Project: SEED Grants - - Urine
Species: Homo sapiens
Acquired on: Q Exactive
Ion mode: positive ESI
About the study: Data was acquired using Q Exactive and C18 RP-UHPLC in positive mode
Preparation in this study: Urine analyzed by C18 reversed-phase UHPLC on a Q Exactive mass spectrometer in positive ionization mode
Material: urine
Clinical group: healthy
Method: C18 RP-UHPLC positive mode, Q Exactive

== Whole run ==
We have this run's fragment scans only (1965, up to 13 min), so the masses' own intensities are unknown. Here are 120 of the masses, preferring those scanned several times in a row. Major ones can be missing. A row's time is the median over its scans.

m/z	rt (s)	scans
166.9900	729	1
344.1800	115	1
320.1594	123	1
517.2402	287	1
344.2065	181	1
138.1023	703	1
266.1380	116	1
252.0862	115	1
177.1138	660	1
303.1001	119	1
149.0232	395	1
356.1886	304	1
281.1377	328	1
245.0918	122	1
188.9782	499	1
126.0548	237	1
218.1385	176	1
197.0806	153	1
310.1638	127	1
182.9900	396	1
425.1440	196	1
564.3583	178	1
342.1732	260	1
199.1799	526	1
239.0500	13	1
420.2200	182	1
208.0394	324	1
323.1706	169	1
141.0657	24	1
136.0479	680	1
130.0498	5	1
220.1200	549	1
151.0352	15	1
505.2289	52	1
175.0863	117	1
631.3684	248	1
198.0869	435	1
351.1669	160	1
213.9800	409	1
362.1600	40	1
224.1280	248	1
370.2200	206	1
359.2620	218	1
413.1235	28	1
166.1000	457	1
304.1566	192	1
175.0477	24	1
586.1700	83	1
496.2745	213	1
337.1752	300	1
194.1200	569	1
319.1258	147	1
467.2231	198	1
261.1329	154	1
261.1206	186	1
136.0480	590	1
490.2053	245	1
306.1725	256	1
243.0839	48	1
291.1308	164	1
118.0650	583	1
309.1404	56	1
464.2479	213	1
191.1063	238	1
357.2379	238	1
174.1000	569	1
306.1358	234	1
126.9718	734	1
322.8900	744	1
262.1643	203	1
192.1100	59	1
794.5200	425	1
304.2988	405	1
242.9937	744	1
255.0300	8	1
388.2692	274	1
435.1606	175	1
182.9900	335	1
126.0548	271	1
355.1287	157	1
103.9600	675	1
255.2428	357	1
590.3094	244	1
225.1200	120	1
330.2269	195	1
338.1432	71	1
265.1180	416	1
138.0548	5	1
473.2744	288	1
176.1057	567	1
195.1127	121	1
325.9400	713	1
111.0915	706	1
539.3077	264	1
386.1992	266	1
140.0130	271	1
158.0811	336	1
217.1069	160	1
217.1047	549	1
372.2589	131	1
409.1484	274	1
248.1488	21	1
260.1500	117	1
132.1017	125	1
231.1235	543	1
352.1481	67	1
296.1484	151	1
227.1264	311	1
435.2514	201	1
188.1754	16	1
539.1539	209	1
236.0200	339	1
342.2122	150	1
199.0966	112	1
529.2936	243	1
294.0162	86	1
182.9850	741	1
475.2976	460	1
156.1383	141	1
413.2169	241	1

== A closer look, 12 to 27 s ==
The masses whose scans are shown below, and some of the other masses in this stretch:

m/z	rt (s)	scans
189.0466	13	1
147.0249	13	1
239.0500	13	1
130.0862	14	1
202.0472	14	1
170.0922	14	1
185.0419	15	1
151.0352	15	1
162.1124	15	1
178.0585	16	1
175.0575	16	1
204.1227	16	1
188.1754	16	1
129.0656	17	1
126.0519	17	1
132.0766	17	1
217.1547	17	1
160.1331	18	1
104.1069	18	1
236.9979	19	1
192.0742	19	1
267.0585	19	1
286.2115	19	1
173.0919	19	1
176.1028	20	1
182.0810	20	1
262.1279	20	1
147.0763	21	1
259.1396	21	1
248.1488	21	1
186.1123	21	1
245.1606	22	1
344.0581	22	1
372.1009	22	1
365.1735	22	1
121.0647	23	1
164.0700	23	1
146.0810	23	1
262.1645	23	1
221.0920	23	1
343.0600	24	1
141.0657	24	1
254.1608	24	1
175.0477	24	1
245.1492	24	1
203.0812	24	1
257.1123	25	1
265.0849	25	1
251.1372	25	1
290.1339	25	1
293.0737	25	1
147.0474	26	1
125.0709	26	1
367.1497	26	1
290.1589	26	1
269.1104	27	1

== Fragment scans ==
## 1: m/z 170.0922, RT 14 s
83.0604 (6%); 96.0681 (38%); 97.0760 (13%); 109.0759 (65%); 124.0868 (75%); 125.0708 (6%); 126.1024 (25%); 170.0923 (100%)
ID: C7H11N3O2, seen as [M+H]+. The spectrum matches 3-methylhistidine, Cn1cncc1CC(N)C(=O)O (MSI level 2). The spectrum does not separate it from 1-Methyl-L-histidine (Cn1cnc(CC(N)C(=O)O)c1).
Peak formulas, by exact mass:
83.0604 C4H7N2+ loss of C3H5NO2
97.0760 C5H9N2+ loss of C2H3NO2
109.0759 C6H9N2+ loss of CH3NO2
124.0868 C6H10N3+ loss of CH2O2
125.0708 C6H9N2O+ loss of CH3NO
126.1024 C6H12N3+ loss of CO2
170.0923 C7H12N3O2+ precursor

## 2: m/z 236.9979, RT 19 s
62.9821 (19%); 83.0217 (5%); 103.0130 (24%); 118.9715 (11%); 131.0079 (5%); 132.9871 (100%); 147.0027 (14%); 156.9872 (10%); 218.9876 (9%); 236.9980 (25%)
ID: Likely inorganic or metal-containing ion. This scan alone may not settle the call. Confidence 0.78.

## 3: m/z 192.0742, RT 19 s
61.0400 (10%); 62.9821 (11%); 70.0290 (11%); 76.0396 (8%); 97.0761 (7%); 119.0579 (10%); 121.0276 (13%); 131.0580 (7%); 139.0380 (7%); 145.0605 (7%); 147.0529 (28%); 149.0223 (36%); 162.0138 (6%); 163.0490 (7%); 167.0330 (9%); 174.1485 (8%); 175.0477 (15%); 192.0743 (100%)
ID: Comes out with scan 1, and the two masses fit one molecule, C7H11N3O2, as [M+H]+ there and [M+Na]+ here. So this ion is probably C7H11N3NaO2+.
Candidates, with the chance of each:
1-Methyl-L-histidine, Cn1cnc(CC(N)C(=O)O)c1 as [M+Na]+, p=0.17
3-methylhistidine, C[n+]1c[nH]cc1CC(N)C(=O)O as [M+Na]+, p=0.08
not listed, p=0.75
Peak formulas, by exact mass:
70.0290 C3H4NO+ loss of C4H7N2NaO
76.0396 C2H6NO2+ loss of C5H5N2Na
97.0761 C5H9N2+ loss of C2H2NNaO2
119.0579 C5H8N2Na+ loss of C2H3NO2
131.0580 C6H8N2Na+ loss of CH3NO2
145.0605 C6H8N3Na+•
147.0529 C6H8N2NaO+ loss of CH3NO
175.0477 C7H8N2NaO2+ loss of NH3
192.0743 C7H11N3NaO2+ precursor

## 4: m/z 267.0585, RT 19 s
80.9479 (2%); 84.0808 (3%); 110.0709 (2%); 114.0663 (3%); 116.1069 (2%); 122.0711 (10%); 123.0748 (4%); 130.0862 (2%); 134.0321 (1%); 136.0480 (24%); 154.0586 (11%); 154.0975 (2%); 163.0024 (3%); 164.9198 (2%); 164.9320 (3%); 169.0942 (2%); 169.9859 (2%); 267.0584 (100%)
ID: Low-mass fragments fit 114.0663 C4H8N3O+, 84.0808 C5H10N+.

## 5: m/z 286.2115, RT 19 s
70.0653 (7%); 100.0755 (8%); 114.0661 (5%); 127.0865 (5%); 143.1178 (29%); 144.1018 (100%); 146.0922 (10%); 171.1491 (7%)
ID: Formula candidates: C14H28N3O3+, score 0.58. Top candidate: [M+H]+ of C14H27N3O3. Assuming C14H28N3O3+: assigned ions: 171.1491 C9H19N2O+, 146.0922 C5H12N3O2+, 144.1018 C7H14NO2+, 143.1178 C7H15N2O+, 127.0865 C6H11N2O+, 114.0661 C4H8N3O+, 100.0755 C5H10NO+, 70.0653 C4H8N+.

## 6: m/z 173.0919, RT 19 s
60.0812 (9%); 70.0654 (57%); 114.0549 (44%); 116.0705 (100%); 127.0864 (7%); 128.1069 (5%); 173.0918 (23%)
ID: [M+H]+ of C7H12N2O3; probably Glycyl-L-proline, NCC(=O)N1CCCC1C(=O)O or a near isomer. Confidence 0.86. Class: Carboxylic acids and derivatives.
Peak formulas, by exact mass:
60.0812 C3H10N+ loss of C4H3NO3
70.0654 C4H8N+ loss of C3H5NO3
114.0549 C5H8NO2+ loss of C2H5NO
116.0705 C5H10NO2+ loss of C2H3NO
127.0864 C6H11N2O+ loss of CH2O2
173.0918 C7H13N2O3+ precursor

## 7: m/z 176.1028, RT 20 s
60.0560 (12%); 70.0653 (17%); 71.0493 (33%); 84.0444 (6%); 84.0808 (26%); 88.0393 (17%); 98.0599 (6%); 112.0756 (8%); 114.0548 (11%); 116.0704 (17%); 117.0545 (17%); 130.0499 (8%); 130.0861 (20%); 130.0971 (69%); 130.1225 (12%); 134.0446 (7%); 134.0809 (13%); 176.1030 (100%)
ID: Ion C6H14N3O3+, likely [M+H]+ of C6H13N3O3; structure open. Confidence 0.98.
Candidates for C6H13N3O3 [M+H]+, with the chance of each:
5-Guanidino-2-hydroxypentanoic acid, N=C(N)NCCCC(O)C(=O)O, p=0.35
not listed, p=0.65
Peak formulas, by exact mass:
70.0653 C4H8N+ loss of C2H6N2O3
71.0493 C4H7O+ loss of C2H7N3O2
84.0444 C4H6NO+ loss of C2H8N2O2
84.0808 C5H10N+ loss of CH4N2O3
88.0393 C3H6NO2+ loss of C3H8N2O
98.0599 C5H8NO+ loss of CH6N2O2
114.0548 C5H8NO2+ loss of CH6N2O
116.0704 C5H10NO2+ loss of CH4N2O
117.0545 C5H9O3+ loss of CH5N3
130.0499 C5H8NO3+ loss of CH6N2
130.0971 C5H12N3O+ loss of CH2O2
134.0809 C5H12NO3+ loss of CH2N2
176.1030 C6H14N3O3+ precursor

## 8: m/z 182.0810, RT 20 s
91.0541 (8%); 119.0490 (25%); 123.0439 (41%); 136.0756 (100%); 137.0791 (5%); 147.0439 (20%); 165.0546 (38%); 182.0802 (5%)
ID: [M+H]+, C9H11NO3, NC(Cc1ccc(O)cc1)C(=O)O, Tyrosine [level 2].
Peak formulas, by exact mass:
91.0541 C7H7+ loss of C2H5NO3
119.0490 C8H7O+ loss of CH5NO2
123.0439 C7H7O2+ loss of C2H5NO
136.0756 C8H10NO+ loss of CH2O2
147.0439 C9H7O2+ loss of H2O + NH3
165.0546 C9H9O3+ loss of NH3
182.0802 C9H12NO3+ precursor

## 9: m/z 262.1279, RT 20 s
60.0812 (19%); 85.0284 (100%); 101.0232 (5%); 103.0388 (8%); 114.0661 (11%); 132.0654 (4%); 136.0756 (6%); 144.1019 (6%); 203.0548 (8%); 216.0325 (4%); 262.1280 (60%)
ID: CAR 4:1;O2, C11H19NO6, [M+H]+; acylcarnitine by its class-specific fragments.
Peak formulas, by exact mass:
60.0812 C3H10N+
85.0284 C4H5O2+ loss of C7H15NO4
101.0232 C4H5O3+ loss of C7H15NO3
103.0388 C4H7O3+ loss of C7H13NO3
132.0654 C5H10NO3+ loss of C6H10O3
136.0756 C8H10NO+
144.1019 C7H14NO2+ loss of C4H6O4
203.0548 C8H11O6+ loss of C3H9N
262.1280 C11H20NO6+ precursor

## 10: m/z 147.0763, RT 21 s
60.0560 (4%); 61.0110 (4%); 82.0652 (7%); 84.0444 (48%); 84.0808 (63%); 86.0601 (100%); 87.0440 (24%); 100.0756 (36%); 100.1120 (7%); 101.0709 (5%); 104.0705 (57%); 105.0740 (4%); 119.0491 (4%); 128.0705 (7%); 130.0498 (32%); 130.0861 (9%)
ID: Ion C5H11N2O3+, likely [M+H]+ of C5H10N2O3; structure open. Confidence 0.95.
Candidates for C5H10N2O3 [M+H]+, with the chance of each:
Glutamine, NC(=O)CCC(N)C(=O)O, p=0.07
4-Ureido-butyric acid, NC(=O)NCCCC(=O)O, p=0.07
not listed, p=0.86
Peak formulas, by exact mass:
84.0444 C4H6NO+ loss of CH5NO2
86.0601 C4H8NO+ loss of CH3NO2
87.0440 C4H7O2+ loss of CH4N2O
101.0709 C4H9N2O+ loss of CH2O2
104.0705 C4H10NO2+ loss of HNCO
130.0498 C5H8NO3+ loss of NH3

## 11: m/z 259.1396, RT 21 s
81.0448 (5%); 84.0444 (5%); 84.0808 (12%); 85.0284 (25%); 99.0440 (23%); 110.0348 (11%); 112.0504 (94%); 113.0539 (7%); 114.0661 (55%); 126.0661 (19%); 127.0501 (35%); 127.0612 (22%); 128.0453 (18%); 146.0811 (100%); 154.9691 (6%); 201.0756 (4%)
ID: Ion C10H19N4O4+, likely [M+H]+ of C10H18N4O4; structure open. Confidence 0.80.
Peak formulas, by exact mass:
81.0448 C4H5N2+ loss of C6H14N2O4
84.0444 C4H6NO+ loss of C6H13N3O3
84.0808 C5H10N+ loss of C5H9N3O4
85.0284 C4H5O2+ loss of C6H14N4O2
99.0440 C5H7O2+ loss of C5H12N4O2
110.0348 C4H4N3O+ loss of C6H15NO3
112.0504 C4H6N3O+ loss of C6H13NO3
114.0661 C4H8N3O+ loss of C6H11NO3
126.0661 C5H8N3O+ loss of C5H11NO3
127.0501 C5H7N2O2+ loss of C5H12N2O2
127.0612 C4H7N4O+ loss of C6H12O3
128.0453 C4H6N3O2+ loss of C6H13NO2
146.0811 C6H12NO3+ loss of C4H7N3O

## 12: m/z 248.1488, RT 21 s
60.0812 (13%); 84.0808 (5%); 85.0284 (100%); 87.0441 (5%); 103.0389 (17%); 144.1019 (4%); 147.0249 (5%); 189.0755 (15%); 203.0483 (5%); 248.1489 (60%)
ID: acylcarnitine; CAR 4:0;O; C11H21NO5; [M+H]+.
Peak formulas, by exact mass:
60.0812 C3H10N+ loss of C8H12O5
84.0808 C5H10N+ loss of C6H12O5
85.0284 C4H5O2+ loss of C7H17NO3
87.0441 C4H7O2+ loss of C7H15NO3
103.0389 C4H7O3+ loss of C7H15NO2
144.1019 C7H14NO2+ loss of C4H8O3
189.0755 C8H13O5+ loss of C3H9N
248.1489 C11H22NO5+ precursor

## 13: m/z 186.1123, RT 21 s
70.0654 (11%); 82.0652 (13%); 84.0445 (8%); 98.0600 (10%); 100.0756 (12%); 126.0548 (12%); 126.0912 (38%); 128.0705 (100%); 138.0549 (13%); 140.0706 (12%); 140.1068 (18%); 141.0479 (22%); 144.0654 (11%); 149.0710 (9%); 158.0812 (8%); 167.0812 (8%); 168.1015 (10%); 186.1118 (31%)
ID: The ion is C9H16NO3+. Confidence 1.00. Class: Carboxylic acids and derivatives.
Peak formulas, by exact mass:
70.0654 C4H8N+ loss of C5H8O3
82.0652 C5H8N+ loss of C4H8O3
84.0445 C4H6NO+ loss of C5H10O2
98.0600 C5H8NO+ loss of C4H8O2
100.0756 C5H10NO+ loss of C4H6O2
126.0548 C6H8NO2+ loss of C3H8O
126.0912 C7H12NO+ loss of C2H4O2
128.0705 C6H10NO2+ loss of C3H6O
138.0549 C7H8NO2+
140.0706 C7H10NO2+ loss of C2H6O
140.1068 C8H14NO+ loss of CH2O2
144.0654 C6H10NO3+ loss of C3H6
158.0812 C7H12NO3+ loss of C2H4
168.1015 C9H14NO2+ loss of H2O
186.1118 C9H16NO3+ precursor

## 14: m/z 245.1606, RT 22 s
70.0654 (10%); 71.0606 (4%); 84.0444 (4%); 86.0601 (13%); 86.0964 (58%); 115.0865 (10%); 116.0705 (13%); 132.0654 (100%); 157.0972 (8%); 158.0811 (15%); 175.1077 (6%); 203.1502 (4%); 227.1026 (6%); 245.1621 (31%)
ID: Ion C10H21N4O3+, likely [M+H]+ of C10H20N4O3; structure open. Confidence 0.79.
Peak formulas, by exact mass:
70.0654 C4H8N+ loss of C6H13N3O3
71.0606 C3H7N2+ loss of C7H14N2O3
84.0444 C4H6NO+ loss of C6H15N3O2
86.0601 C4H8NO+ loss of C6H13N3O2
86.0964 C5H12N+ loss of C5H9N3O3
115.0865 C5H11N2O+ loss of C5H10N2O2
116.0705 C5H10NO2+ loss of C5H11N3O
132.0654 C5H10NO3+ loss of C5H11N3
157.0972 C7H13N2O2+ loss of C3H8N2O
158.0811 C7H12NO3+ loss of C3H9N3
175.1077 C7H15N2O3+ loss of C3H6N2
203.1502 C8H19N4O2+ loss of C2H2O
245.1621 C10H21N4O3+ precursor

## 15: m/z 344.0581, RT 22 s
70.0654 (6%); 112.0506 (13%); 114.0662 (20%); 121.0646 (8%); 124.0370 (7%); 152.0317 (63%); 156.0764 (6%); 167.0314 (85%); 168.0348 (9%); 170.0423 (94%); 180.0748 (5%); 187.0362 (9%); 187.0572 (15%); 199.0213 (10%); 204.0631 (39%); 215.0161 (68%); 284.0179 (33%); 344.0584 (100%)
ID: Ion C11H15NNaO10+, likely [M+Na]+ of C11H15NO10; structure open. Confidence 0.99.
Peak formulas, by exact mass:
70.0654 C4H8N+
121.0646 C8H9O+
124.0370 C4H7NNaO2+
152.0317 C5H7NNaO3+ loss of C6H8O7
167.0314 C6H8NaO4+ loss of C5H7NO6
170.0423 C5H9NNaO4+ loss of C6H6O6
187.0362 C9H8NaO3+ loss of C2H7NO7
187.0572 C6H12NaO5+ loss of C5H3NO5
199.0213 C6H8NaO6+ loss of C5H7NO4
204.0631 C9H11NNaO3+ loss of C2H4O7
215.0161 C6H8NaO7+ loss of C5H7NO3
344.0584 C11H15NNaO10+ precursor

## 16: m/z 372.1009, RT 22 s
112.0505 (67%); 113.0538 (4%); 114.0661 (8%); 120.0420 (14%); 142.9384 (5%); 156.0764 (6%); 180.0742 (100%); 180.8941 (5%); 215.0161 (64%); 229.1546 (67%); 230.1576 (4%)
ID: Low-mass fragments fit 156.0764 C6H10N3O2+, 114.0661 C4H8N3O+, 112.0505 C4H6N3O+.

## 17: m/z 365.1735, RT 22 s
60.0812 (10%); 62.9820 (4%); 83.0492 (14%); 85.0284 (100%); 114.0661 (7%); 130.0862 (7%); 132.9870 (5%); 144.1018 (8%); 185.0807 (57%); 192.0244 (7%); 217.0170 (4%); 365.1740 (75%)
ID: Ion C15H29N2O6S+, likely [M+H]+ of C15H28N2O6S; structure open. Confidence 0.70.
Candidates for C15H28N2O6S [M+H]+, with the chance of each:
CC(SCC(N)C(=O)O)C(C)C(=O)OC(CC(=O)[O-])C[N+](C)(C)C (in silico), p=0.12
not listed, p=0.88
Peak formulas, by exact mass:
60.0812 C3H10N+
83.0492 C5H7O+
85.0284 C4H5O2+
130.0862 C6H12NO2+
132.9870 C2HN2O5+
144.1018 C7H14NO2+
185.0807 C9H13O4+ loss of C6H16N2O2S
365.1740 C15H29N2O6S+ precursor

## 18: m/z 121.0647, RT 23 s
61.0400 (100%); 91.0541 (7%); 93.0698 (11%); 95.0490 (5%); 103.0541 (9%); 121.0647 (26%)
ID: The ion is C8H9O+. Some main peaks are unassigned, so the spectrum may be mixed.

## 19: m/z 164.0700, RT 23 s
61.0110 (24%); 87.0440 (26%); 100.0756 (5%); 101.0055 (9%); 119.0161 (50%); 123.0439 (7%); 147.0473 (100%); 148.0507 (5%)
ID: Ion formula probably C9H10NO2+. Another ion of the same compound would help confirm this.

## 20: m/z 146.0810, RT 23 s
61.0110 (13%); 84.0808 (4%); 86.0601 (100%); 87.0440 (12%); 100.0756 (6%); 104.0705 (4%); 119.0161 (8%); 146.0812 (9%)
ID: Formula C6H11NO3, ion [M+H]+. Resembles 4-acetamidobutanoate (CC(=O)NCCCC(=O)O) but not peak for peak; possibly an isomer.
Peak formulas, by exact mass:
84.0808 C5H10N+ loss of CH2O3
86.0601 C4H8NO+ loss of C2H4O2
87.0440 C4H7O2+ loss of C2H5NO
104.0705 C4H10NO2+ loss of C2H2O
146.0812 C6H12NO3+ precursor

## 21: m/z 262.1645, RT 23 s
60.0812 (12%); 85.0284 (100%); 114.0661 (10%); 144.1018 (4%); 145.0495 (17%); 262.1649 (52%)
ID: acylcarnitine; CAR 5:0;O; C12H23NO5; [M+H]+.
Peak formulas, by exact mass:
60.0812 C3H10N+
85.0284 C4H5O2+ loss of C8H19NO3
144.1018 C7H14NO2+ loss of C5H10O3
145.0495 C6H9O4+ loss of C6H15NO
262.1649 C12H24NO5+ precursor

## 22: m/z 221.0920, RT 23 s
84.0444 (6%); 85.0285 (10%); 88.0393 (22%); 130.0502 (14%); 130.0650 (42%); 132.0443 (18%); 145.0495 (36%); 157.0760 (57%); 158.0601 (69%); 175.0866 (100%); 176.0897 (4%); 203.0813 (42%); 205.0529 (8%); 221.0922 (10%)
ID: Ion C11H13N2O3+, likely [M+H]+ of C11H12N2O3; structure open. Confidence 0.92.
Candidates for C11H12N2O3 [M+H]+, with the chance of each:
Oxindolylalanine, NC(CC1C(=O)Nc2ccccc21)C(=O)O, p=0.60
O=C(O)C1CC2c3ccccc3NOC2N1, p=0.04
2-(3-amino-2-oxo-3,4-dihydro-1H-quinolin-4-yl)acetic acid, NC1C(=O)Nc2ccccc2C1CC(=O)O, p=0.04
O=C(O)C1CC2(O)c3ccccc3NC2N1, p=0.03
not listed, p=0.29
Peak formulas, by exact mass:
84.0444 C4H6NO+ loss of C7H7NO2
85.0285 C4H5O2+ loss of C7H8N2O
88.0393 C3H6NO2+ loss of C8H7NO
130.0502 C5H8NO3+ loss of C6H5N
130.0650 C9H8N+ loss of C2H5NO3
132.0443 C8H6NO+ loss of C3H7NO2
157.0760 C10H9N2+ loss of CH2O2 + H2O
158.0601 C10H8NO+ loss of CH5NO2
175.0866 C10H11N2O+ loss of CH2O2
203.0813 C11H11N2O2+ loss of H2O
221.0922 C11H13N2O3+ precursor

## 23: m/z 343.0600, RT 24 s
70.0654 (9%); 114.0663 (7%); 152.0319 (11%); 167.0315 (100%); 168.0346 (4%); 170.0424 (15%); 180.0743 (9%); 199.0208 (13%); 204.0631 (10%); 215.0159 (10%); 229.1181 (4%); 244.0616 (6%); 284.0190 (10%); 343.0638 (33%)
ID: Low-mass fragments fit 114.0663 C4H8N3O+, 70.0654 C4H8N+.

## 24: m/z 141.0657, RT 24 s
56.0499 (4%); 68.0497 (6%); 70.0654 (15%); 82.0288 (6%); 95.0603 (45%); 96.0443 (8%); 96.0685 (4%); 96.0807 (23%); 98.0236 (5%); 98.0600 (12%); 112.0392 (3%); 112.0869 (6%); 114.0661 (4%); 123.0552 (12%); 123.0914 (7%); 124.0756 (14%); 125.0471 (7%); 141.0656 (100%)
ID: Ion C6H9N2O2+, likely [M+H]+ of C6H8N2O2; structure open. Confidence 0.93.
Peak formulas, by exact mass:
56.0499 C3H6N+ loss of C3H3NO2
68.0497 C4H6N+ loss of C2H3NO2
70.0654 C4H8N+ loss of C2HNO2
82.0288 C4H4NO+ loss of C2H5NO
95.0603 C5H7N2+ loss of CH2O2
96.0443 C5H6NO+ loss of CH3NO
98.0236 C4H4NO2+ loss of C2H5N
98.0600 C5H8NO+ loss of HNCO
112.0392 C5H6NO2+ loss of CH3N
123.0552 C6H7N2O+ loss of H2O
125.0471 C6H7NO2+•
141.0656 C6H9N2O2+ precursor

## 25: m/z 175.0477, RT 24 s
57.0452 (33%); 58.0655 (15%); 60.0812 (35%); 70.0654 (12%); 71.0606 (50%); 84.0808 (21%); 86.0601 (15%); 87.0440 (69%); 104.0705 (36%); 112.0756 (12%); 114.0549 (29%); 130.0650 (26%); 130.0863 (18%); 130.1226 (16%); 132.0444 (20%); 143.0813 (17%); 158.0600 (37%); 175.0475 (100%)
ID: Ion formula probably C7H8N2NaO2+. Another ion of the same compound would help confirm this.

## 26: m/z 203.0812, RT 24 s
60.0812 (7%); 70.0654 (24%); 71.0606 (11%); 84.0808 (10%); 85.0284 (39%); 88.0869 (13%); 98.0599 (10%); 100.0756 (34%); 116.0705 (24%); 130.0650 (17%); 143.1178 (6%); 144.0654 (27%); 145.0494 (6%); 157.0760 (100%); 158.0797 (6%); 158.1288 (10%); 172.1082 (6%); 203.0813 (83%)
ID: Elutes with scan 22, and together they fit one molecule, C11H12N2O3, as [M+H]+ there and [M+H-H2O]+ here. The ion is then C11H11N2O2+.
Peak formulas, by exact mass:
71.0606 C3H7N2+ loss of C8H4O2
85.0284 C4H5O2+ loss of C7H6N2
98.0599 C5H8NO+ loss of C6H3NO
130.0650 C9H8N+ loss of C2H3NO2
157.0760 C10H9N2+ loss of CH2O2
203.0813 C11H11N2O2+ precursor

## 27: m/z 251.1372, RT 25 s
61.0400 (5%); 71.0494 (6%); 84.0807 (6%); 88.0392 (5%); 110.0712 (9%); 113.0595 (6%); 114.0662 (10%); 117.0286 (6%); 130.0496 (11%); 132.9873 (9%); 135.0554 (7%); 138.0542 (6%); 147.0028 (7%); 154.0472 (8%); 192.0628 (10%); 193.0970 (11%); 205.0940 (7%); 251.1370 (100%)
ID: Mass differences fit C3H9N to 192.0628. Low-mass fragments fit 130.0496 C5H8NO3+, 114.0662 C4H8N3O+, 113.0595 C6H9O2+, 88.0392 C3H6NO2+, 84.0807 C5H10N+, 71.0494 C4H7O+. Possible markers: 84.0807 (lysine or pipecolate immonium).

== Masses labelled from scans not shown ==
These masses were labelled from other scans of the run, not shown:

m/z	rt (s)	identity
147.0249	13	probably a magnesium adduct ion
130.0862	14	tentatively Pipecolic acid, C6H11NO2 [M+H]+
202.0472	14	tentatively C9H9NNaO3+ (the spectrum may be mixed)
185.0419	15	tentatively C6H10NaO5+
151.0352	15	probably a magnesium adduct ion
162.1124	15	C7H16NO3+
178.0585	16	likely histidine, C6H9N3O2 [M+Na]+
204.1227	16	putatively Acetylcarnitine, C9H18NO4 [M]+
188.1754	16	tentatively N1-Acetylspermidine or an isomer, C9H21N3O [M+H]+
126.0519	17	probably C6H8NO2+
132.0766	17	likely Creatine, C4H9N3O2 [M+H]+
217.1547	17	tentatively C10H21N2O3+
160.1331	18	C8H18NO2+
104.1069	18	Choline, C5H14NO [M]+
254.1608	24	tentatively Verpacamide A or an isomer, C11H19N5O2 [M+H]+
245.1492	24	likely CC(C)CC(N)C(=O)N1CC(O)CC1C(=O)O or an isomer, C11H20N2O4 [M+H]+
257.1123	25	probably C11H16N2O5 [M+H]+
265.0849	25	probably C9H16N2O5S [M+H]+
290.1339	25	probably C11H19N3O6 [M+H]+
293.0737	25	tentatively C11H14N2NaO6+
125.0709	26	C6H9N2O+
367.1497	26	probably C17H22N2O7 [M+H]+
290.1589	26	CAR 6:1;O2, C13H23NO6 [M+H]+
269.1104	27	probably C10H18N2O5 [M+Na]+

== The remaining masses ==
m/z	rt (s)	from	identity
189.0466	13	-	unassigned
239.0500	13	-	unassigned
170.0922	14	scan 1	putatively 3-methylhistidine or an isomer, C7H11N3O2 [M+H]+
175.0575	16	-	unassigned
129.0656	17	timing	probably [M+H-H2O]+ of the molecule that gives 147.0763 (C5H10N2O3)
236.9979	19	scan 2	probably an inorganic or metal-containing ion
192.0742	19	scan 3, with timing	probably [M+Na]+ of the molecule that gives 170.0922 (putatively 3-methylhistidine or an isomer)
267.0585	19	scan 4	unassigned
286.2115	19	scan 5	unassigned
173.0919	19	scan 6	likely Glycyl-L-proline or an isomer, C7H12N2O3 [M+H]+
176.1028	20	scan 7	probably C6H13N3O3 [M+H]+
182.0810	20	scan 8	putatively Tyrosine, C9H11NO3 [M+H]+
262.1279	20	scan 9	CAR 4:1;O2, C11H19NO6 [M+H]+
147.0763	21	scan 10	probably C5H10N2O3 [M+H]+
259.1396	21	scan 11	probably C10H18N4O4 [M+H]+
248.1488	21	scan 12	CAR 4:0;O, C11H21NO5 [M+H]+
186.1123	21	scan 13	C9H16NO3+
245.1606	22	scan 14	probably C10H20N4O3 [M+H]+
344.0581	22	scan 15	probably C11H15NO10 [M+Na]+
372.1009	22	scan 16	unassigned
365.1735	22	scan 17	probably C15H28N2O6S [M+H]+
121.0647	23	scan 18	probably C8H9O+ (the spectrum may be mixed)
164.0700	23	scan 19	tentatively C9H10NO2+
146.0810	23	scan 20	tentatively 4-acetamidobutanoate or an isomer, C6H11NO3 [M+H]+
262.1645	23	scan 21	CAR 5:0;O, C12H23NO5 [M+H]+
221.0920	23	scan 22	probably C11H12N2O3 [M+H]+
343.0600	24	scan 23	unassigned
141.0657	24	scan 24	probably C6H8N2O2 [M+H]+
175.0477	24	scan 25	tentatively C7H8N2NaO2+
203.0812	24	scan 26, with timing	probably [M+H-H2O]+ of the molecule that gives 221.0920 (C11H12N2O3)
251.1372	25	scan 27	unassigned
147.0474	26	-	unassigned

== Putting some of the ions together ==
- At 14 s, 2 masses probably come from one molecule, putatively 3-methylhistidine or an isomer (C7H11N3O2): 170.0922 [M+H]+ and 192.0742 [M+Na]+.
- At 21 s, 2 masses probably come from one molecule, C5H10N2O3: 147.0763 [M+H]+ and 129.0656 [M+H-H2O]+.
- At 23 s, 2 masses probably come from one molecule, C11H12N2O3: 221.0920 [M+H]+ and 203.0812 [M+H-H2O]+.